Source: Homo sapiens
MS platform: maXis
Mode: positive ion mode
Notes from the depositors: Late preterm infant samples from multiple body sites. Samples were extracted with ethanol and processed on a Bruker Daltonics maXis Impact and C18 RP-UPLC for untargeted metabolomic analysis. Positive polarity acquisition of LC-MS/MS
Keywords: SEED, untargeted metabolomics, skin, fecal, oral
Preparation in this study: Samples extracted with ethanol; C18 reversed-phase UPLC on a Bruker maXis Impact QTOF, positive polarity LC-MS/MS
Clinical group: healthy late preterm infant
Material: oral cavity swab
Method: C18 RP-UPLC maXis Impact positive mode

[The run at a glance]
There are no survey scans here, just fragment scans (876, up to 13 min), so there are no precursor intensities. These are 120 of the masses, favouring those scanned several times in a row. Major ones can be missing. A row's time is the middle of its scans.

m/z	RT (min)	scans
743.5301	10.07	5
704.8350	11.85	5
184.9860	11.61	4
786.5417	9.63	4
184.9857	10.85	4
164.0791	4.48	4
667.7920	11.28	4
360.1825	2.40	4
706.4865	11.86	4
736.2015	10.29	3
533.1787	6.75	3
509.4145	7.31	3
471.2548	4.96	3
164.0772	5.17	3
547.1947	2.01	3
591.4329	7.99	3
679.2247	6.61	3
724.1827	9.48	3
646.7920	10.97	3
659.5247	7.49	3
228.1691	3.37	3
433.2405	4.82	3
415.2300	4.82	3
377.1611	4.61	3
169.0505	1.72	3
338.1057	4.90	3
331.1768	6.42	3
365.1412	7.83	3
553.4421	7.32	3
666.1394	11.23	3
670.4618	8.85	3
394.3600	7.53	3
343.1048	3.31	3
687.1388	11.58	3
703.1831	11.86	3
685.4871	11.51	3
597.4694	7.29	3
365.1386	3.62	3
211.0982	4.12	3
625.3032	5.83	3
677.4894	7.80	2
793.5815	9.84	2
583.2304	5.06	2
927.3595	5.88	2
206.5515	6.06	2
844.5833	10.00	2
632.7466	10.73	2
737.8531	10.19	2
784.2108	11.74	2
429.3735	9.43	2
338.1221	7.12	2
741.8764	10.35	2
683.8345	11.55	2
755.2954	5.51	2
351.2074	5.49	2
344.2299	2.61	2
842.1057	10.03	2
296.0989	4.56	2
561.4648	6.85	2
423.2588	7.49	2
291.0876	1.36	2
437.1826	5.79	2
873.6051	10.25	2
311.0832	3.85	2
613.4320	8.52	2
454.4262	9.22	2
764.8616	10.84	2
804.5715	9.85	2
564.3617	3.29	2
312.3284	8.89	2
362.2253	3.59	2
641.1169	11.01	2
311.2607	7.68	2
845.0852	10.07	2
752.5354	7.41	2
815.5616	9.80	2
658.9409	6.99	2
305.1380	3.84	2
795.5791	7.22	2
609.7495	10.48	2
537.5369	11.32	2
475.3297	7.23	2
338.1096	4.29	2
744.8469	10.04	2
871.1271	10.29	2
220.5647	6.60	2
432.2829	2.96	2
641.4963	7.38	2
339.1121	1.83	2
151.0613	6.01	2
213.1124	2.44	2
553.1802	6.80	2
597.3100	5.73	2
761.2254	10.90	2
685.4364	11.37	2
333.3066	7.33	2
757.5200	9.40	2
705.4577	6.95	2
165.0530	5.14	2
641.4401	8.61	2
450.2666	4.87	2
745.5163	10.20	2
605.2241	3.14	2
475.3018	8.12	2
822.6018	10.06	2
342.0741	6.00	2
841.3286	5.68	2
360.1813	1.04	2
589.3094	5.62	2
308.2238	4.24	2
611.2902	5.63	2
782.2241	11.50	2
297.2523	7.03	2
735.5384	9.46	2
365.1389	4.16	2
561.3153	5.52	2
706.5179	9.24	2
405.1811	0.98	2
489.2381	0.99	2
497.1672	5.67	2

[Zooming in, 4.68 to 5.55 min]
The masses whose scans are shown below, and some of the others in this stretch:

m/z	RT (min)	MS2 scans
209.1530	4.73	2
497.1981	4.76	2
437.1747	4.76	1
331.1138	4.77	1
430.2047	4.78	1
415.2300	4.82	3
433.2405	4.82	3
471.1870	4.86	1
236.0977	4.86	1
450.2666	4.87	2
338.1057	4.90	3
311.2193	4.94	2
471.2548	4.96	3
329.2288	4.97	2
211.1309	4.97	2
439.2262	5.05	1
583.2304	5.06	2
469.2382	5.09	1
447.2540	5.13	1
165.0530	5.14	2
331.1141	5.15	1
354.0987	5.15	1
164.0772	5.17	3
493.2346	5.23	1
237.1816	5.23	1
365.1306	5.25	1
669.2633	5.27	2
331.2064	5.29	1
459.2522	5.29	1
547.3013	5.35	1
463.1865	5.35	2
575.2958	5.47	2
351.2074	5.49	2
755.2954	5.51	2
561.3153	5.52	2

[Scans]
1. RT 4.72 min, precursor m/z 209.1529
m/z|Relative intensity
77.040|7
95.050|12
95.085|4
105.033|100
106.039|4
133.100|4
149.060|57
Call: Ion formula C13H21O2+; adduct and structure open.
Assigned peaks: 77.040 C6H5+; 95.050 C6H7O+; 105.033 C7H5O+; 133.100 C10H13+

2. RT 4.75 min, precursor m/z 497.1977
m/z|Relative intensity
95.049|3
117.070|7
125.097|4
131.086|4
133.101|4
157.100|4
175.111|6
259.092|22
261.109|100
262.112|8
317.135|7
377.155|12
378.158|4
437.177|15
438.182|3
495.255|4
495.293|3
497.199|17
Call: Tentative composition C22H34NaO11+. This scan alone may not settle the call.
Assigned peaks: 117.070 C9H9+; 259.092 C13H16NaO4+; 261.109 C13H18NaO4+; 317.135 C16H22NaO5+; 377.155 C18H26NaO7+; 437.177 C20H30NaO9+; 497.199 precursor

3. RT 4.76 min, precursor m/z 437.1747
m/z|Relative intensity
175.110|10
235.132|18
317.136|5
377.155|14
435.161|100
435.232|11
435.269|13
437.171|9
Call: C20H30NaO9+; most likely C20H30O9 as [M+Na]+. No structure assigned.

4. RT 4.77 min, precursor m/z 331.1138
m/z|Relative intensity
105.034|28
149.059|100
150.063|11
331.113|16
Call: C16H20NaO6+; most likely C16H20O6 as [M+Na]+. No structure assigned.
Candidates for C16H20O6 [M+Na]+, with the chance of each: 2-[2-(2-prop-2-enoyloxyethoxy)ethoxy]ethyl benzoate, C=CC(=O)OCCOCCOCCOC(=O)c1ccccc1: 0.09; CCOC(=O)CC1(C2(c3ccccc3)OCCO2)OCCO1: 0.08; not listed: 0.83
Assigned peaks: 105.034 C7H5O+; 331.113 precursor

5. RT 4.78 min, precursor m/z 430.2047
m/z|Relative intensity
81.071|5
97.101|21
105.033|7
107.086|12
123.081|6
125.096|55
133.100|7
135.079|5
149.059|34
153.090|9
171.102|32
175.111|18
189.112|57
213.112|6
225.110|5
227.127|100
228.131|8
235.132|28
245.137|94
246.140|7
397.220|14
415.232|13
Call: C20H32NO9+; most likely C20H28O9 as [M+NH4]+. No structure assigned. This scan alone may not settle the call.
Assigned peaks: 81.071 C6H9+; 97.101 C7H13+; 105.033 C7H5O+; 107.086 C8H11+; 123.081 C8H11O+; 125.096 C8H13O+; 133.100 C10H13+; 149.059 C9H9O2+; 153.090 C9H13O2+; 171.102 C9H15O3+; 175.111 C12H15O+; 189.112 C9H17O4+; 213.112 C11H17O4+; 225.110 C12H17O4+; 227.127 C12H19O4+; 235.132 C14H19O3+; 245.137 C12H21O5+

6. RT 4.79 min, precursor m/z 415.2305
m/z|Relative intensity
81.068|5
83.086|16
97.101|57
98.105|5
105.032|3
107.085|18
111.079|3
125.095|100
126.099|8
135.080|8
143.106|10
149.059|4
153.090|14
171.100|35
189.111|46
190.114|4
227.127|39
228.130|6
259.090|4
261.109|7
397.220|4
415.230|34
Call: Ion formula C21H35O8+; adduct and structure open.
Assigned peaks: 81.068 C6H9+; 83.086 C6H11+; 97.101 C7H13+; 107.085 C8H11+; 125.095 C8H13O+; 135.080 C9H11O+; 143.106 C8H15O2+; 149.059 C9H9O2+; 153.090 C9H13O2+; 171.100 C9H15O3+; 189.111 C9H17O4+; 227.127 C12H19O4+; 415.230 precursor

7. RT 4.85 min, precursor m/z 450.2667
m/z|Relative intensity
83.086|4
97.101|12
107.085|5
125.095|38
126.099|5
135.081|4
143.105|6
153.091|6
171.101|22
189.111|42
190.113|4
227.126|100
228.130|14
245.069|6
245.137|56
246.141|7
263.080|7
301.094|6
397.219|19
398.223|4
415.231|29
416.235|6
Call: Tentative composition C21H40NO9+.
Assigned peaks: 97.101 C7H13+; 107.085 C8H11+; 125.095 C8H13O+; 143.105 C8H15O2+; 153.091 C9H13O2+; 171.101 C9H15O3+; 189.111 C9H17O4+; 227.126 C12H19O4+; 245.137 C12H21O5+; 263.080 C10H15O8+; 397.219 C21H33O7+; 415.231 C21H35O8+

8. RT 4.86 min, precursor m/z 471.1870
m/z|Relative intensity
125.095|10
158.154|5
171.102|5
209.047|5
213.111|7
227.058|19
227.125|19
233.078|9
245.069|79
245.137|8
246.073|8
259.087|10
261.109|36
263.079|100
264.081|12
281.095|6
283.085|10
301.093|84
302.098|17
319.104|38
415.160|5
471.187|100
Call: Formula candidates: C23H27N4O7+, score 0.21; C21H32N2O8P+, score 0.10. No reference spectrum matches.

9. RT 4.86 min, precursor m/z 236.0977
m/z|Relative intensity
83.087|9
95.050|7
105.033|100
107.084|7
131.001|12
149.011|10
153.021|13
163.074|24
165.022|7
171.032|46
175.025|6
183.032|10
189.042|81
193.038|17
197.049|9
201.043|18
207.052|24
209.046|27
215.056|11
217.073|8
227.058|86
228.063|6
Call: Low-mass fragments fit 83.087 C6H11+. No formula scored well. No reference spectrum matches.

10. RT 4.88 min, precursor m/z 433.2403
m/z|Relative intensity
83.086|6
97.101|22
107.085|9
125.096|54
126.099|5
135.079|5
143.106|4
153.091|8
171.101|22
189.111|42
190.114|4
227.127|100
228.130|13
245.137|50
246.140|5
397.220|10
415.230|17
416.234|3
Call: Tentative composition C21H37O9+.
Assigned peaks: 83.086 C6H11+; 97.101 C7H13+; 107.085 C8H11+; 125.096 C8H13O+; 135.079 C9H11O+; 143.106 C8H15O2+; 153.091 C9H13O2+; 171.101 C9H15O3+; 189.111 C9H17O4+; 227.127 C12H19O4+; 245.137 C12H21O5+; 397.220 C21H33O7+; 415.230 C21H35O8+

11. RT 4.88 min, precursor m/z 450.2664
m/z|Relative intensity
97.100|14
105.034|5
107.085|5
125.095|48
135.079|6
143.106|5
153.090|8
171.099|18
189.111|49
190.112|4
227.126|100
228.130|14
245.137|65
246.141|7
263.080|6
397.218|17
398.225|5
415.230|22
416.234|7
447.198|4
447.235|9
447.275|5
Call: Tentative composition C21H40NO9+.
Assigned peaks: 97.100 C7H13+; 105.034 C7H5O+; 107.085 C8H11+; 125.095 C8H13O+; 143.106 C8H15O2+; 153.090 C9H13O2+; 189.111 C9H17O4+; 227.126 C12H19O4+; 245.137 C12H21O5+; 397.218 C21H33O7+; 415.230 C21H35O8+

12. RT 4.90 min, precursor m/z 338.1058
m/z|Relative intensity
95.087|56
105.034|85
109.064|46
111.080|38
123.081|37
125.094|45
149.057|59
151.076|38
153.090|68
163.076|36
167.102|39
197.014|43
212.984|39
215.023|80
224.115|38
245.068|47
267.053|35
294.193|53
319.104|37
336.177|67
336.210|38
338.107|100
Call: [M+Na]+ of C18H18O5; best candidate, uncertain: Diethylene glycol dibenzoate, O=C(OCCOCCOC(=O)c1ccccc1)c1ccccc1. What was isolated is the M+1 isotope of that ion.

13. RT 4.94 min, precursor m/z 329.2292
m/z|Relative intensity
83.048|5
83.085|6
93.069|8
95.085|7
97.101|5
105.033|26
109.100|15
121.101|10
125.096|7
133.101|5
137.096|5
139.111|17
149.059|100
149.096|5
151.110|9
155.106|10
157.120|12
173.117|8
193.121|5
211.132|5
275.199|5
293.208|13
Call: Ion formula C18H33O5+; adduct and structure open. Another ion of the same compound would help confirm this.
Assigned peaks: 83.048 C5H7O+; 83.085 C6H11+; 93.069 C7H9+; 95.085 C7H11+; 97.101 C7H13+; 105.033 C7H5O+; 109.100 C8H13+; 121.101 C9H13+; 125.096 C8H13O+; 133.101 C10H13+; 137.096 C9H13O+; 139.111 C9H15O+; 149.059 C9H9O2+; 149.096 C10H13O+; 151.110 C10H15O+; 155.106 C9H15O2+; 173.117 C9H17O3+; 211.132 C12H19O3+; 275.199 C18H27O2+

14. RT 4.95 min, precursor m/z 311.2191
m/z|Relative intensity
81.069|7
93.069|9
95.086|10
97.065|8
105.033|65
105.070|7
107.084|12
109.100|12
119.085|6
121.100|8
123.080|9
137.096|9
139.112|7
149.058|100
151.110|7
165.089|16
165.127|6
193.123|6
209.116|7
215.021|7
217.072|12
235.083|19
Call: Ion formula C18H31O4+; adduct and structure open. This scan alone may not settle the call.
Assigned peaks: 81.069 C6H9+; 93.069 C7H9+; 95.086 C7H11+; 97.065 C6H9O+; 105.033 C7H5O+; 105.070 C8H9+; 107.084 C8H11+; 109.100 C8H13+; 119.085 C9H11+; 121.100 C9H13+; 123.080 C8H11O+; 137.096 C9H13O+; 139.112 C9H15O+; 149.058 C9H9O2+; 165.127 C11H17O+; 193.123 C12H17O2+; 209.116 C12H17O3+

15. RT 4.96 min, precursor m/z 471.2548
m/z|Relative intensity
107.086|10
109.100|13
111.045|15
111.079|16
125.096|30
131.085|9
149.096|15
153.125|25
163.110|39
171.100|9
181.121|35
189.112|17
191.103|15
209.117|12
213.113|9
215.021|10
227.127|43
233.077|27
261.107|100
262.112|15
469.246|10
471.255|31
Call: No formula scored well. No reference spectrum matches.

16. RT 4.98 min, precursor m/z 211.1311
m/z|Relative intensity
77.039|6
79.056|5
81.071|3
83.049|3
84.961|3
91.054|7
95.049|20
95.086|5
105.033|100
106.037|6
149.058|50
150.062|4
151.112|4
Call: C12H19O3+; most likely C12H18O3 as [M+H]+. No structure assigned.
Assigned peaks: 77.039 C6H5+; 79.056 C6H7+; 91.054 C7H7+; 95.049 C6H7O+; 95.086 C7H11+; 105.033 C7H5O+; 149.058 C9H9O2+; 151.112 C10H15O+

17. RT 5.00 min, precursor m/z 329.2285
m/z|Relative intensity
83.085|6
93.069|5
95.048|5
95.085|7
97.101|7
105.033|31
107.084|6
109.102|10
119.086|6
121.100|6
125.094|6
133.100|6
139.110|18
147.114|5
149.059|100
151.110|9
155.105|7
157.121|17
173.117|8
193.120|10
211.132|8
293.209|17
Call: A weak lead: FA 18:2;O3, C18H32O5, [M+H]+.
Assigned peaks: 83.085 C6H11+; 93.069 C7H9+; 95.048 C6H7O+; 95.085 C7H11+; 97.101 C7H13+; 105.033 C7H5O+; 109.102 C8H13+; 119.086 C9H11+; 121.100 C9H13+; 133.100 C10H13+; 149.059 C9H9O2+; 151.110 C10H15O+; 155.105 C9H15O2+; 157.121 C9H17O2+; 173.117 C9H17O3+; 211.132 C12H19O3+; 293.209 C18H29O3+

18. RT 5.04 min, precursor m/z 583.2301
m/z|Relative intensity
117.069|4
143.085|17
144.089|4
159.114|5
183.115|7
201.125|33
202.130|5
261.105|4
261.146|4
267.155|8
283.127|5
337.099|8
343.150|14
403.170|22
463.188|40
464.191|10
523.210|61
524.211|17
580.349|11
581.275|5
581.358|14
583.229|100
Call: Neutral losses: C2H4O2 to 523.210, C6H12O6 to 403.170. No formula scored well. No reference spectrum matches.

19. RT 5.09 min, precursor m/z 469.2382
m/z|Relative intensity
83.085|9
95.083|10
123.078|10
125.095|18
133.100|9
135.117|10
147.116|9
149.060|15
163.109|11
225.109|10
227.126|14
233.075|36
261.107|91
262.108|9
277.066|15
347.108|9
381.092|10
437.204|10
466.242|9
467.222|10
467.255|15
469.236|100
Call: Tentative composition C22H38NaO9+.
Assigned peaks: 83.085 C6H11+; 123.078 C6H12NaO+; 135.117 C10H15+; 149.060 C9H9O2+; 163.109 C9H16NaO+; 225.109 C10H18NaO4+; 261.107 C13H18NaO4+

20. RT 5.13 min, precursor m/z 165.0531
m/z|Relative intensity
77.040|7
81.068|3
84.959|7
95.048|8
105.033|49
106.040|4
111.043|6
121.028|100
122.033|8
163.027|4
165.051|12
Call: Ion formula C9H9O3+; adduct and structure open.
Assigned peaks: 77.040 C6H5+; 95.048 C6H7O+; 105.033 C7H5O+; 111.043 C6H7O2+; 121.028 C7H5O2+

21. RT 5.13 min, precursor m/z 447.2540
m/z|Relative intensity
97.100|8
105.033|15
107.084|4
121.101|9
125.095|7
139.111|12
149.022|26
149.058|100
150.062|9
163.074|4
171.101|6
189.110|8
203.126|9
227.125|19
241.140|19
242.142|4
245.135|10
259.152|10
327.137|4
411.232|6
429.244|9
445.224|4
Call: Tentative composition C22H39O9+.
Assigned peaks: 97.100 C7H13+; 105.033 C7H5O+; 107.084 C8H11+; 121.101 C9H13+; 125.095 C8H13O+; 139.111 C9H15O+; 149.022 C8H5O3+; 149.058 C9H9O2+; 171.101 C9H15O3+; 189.110 C9H17O4+; 203.126 C10H19O4+; 245.135 C19H17+; 259.152 C13H23O5+; 429.244 C22H37O8+

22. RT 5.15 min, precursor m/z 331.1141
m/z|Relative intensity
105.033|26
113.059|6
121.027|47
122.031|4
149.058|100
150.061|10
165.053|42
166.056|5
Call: C18H19O6+; most likely C18H18O6 as [M+H]+. No structure assigned. Class: Benzene and substituted derivatives.
Candidates for C18H18O6 [M+H]+, with the chance of each: O=C(OCCOCCOC(=O)c1ccc(O)cc1)c1ccccc1 (in silico): 0.16; O=C(OCCOCCOC(=O)c1ccccc1O)c1ccccc1 (in silico): 0.03; not listed: 0.81
Assigned peaks: 105.033 C7H5O+; 113.059 C6H9O2+; 121.027 C7H5O2+; 149.058 C9H9O2+

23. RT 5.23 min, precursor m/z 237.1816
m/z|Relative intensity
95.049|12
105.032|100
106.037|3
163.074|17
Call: Formula candidates: C10H25N2O4+, score 0.08. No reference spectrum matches.

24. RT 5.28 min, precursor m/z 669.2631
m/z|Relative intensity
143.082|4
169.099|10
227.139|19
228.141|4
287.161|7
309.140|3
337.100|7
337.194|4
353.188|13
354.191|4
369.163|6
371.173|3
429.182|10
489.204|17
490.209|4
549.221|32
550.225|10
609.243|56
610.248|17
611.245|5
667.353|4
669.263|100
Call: Neutral losses: C2H4O2 to 609.243, C6H12O6 to 489.204. No formula scored well. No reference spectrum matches.

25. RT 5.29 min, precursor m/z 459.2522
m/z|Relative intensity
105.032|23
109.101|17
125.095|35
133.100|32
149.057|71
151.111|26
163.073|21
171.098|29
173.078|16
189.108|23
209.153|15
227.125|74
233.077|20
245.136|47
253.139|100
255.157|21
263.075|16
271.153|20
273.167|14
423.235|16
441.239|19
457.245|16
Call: Neutral losses: H2O to 441.239. No formula scored well. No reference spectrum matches.

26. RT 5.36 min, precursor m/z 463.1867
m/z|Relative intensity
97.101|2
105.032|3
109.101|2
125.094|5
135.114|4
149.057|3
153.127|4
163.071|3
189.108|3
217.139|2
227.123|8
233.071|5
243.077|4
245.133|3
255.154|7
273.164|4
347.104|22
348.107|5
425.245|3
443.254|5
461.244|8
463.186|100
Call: Low-mass fragments fit 97.101 C7H13+. No formula scored well. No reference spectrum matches.

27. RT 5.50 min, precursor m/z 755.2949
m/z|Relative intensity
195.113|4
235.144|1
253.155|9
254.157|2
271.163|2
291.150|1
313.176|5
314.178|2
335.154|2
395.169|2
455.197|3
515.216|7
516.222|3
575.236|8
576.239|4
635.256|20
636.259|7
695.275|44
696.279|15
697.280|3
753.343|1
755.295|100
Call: Neutral losses: C2H4O2 to 695.275, C6H12O6 to 575.236. No formula scored well. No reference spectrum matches.

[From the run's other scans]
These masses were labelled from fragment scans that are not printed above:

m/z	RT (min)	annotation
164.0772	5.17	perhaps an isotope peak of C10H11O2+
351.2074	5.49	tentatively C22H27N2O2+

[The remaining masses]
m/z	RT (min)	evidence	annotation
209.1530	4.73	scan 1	C13H21O2+
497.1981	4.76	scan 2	tentatively C22H34NaO11+
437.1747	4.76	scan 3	probably C20H30O9 [M+Na]+
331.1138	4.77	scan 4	probably C16H20O6 [M+Na]+
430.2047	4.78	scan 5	probably C20H28O9 [M+NH4]+
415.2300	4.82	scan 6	C21H35O8+
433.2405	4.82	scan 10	tentatively C21H37O9+
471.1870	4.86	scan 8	unknown
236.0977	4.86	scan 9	unknown
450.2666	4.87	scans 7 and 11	tentatively C21H40NO9+
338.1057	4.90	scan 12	perhaps an isotope peak of C18H18NaO5+
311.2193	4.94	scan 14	probably C18H31O4+
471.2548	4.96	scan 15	unknown
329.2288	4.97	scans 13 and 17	tentatively FA 18:2;O3, C18H32O5 [M+H]+
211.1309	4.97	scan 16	probably C12H18O3 [M+H]+
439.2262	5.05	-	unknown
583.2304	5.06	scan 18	unknown
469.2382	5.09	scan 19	tentatively C22H38NaO9+
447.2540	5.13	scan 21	tentatively C22H39O9+
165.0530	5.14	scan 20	C9H9O3+
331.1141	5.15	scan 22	probably C18H18O6 [M+H]+
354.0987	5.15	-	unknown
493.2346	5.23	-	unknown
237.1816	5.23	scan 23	unknown
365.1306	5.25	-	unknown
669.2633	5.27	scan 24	unknown
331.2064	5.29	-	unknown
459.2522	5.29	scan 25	unknown
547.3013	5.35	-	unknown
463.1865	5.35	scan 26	unknown
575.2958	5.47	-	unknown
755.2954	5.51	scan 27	unknown
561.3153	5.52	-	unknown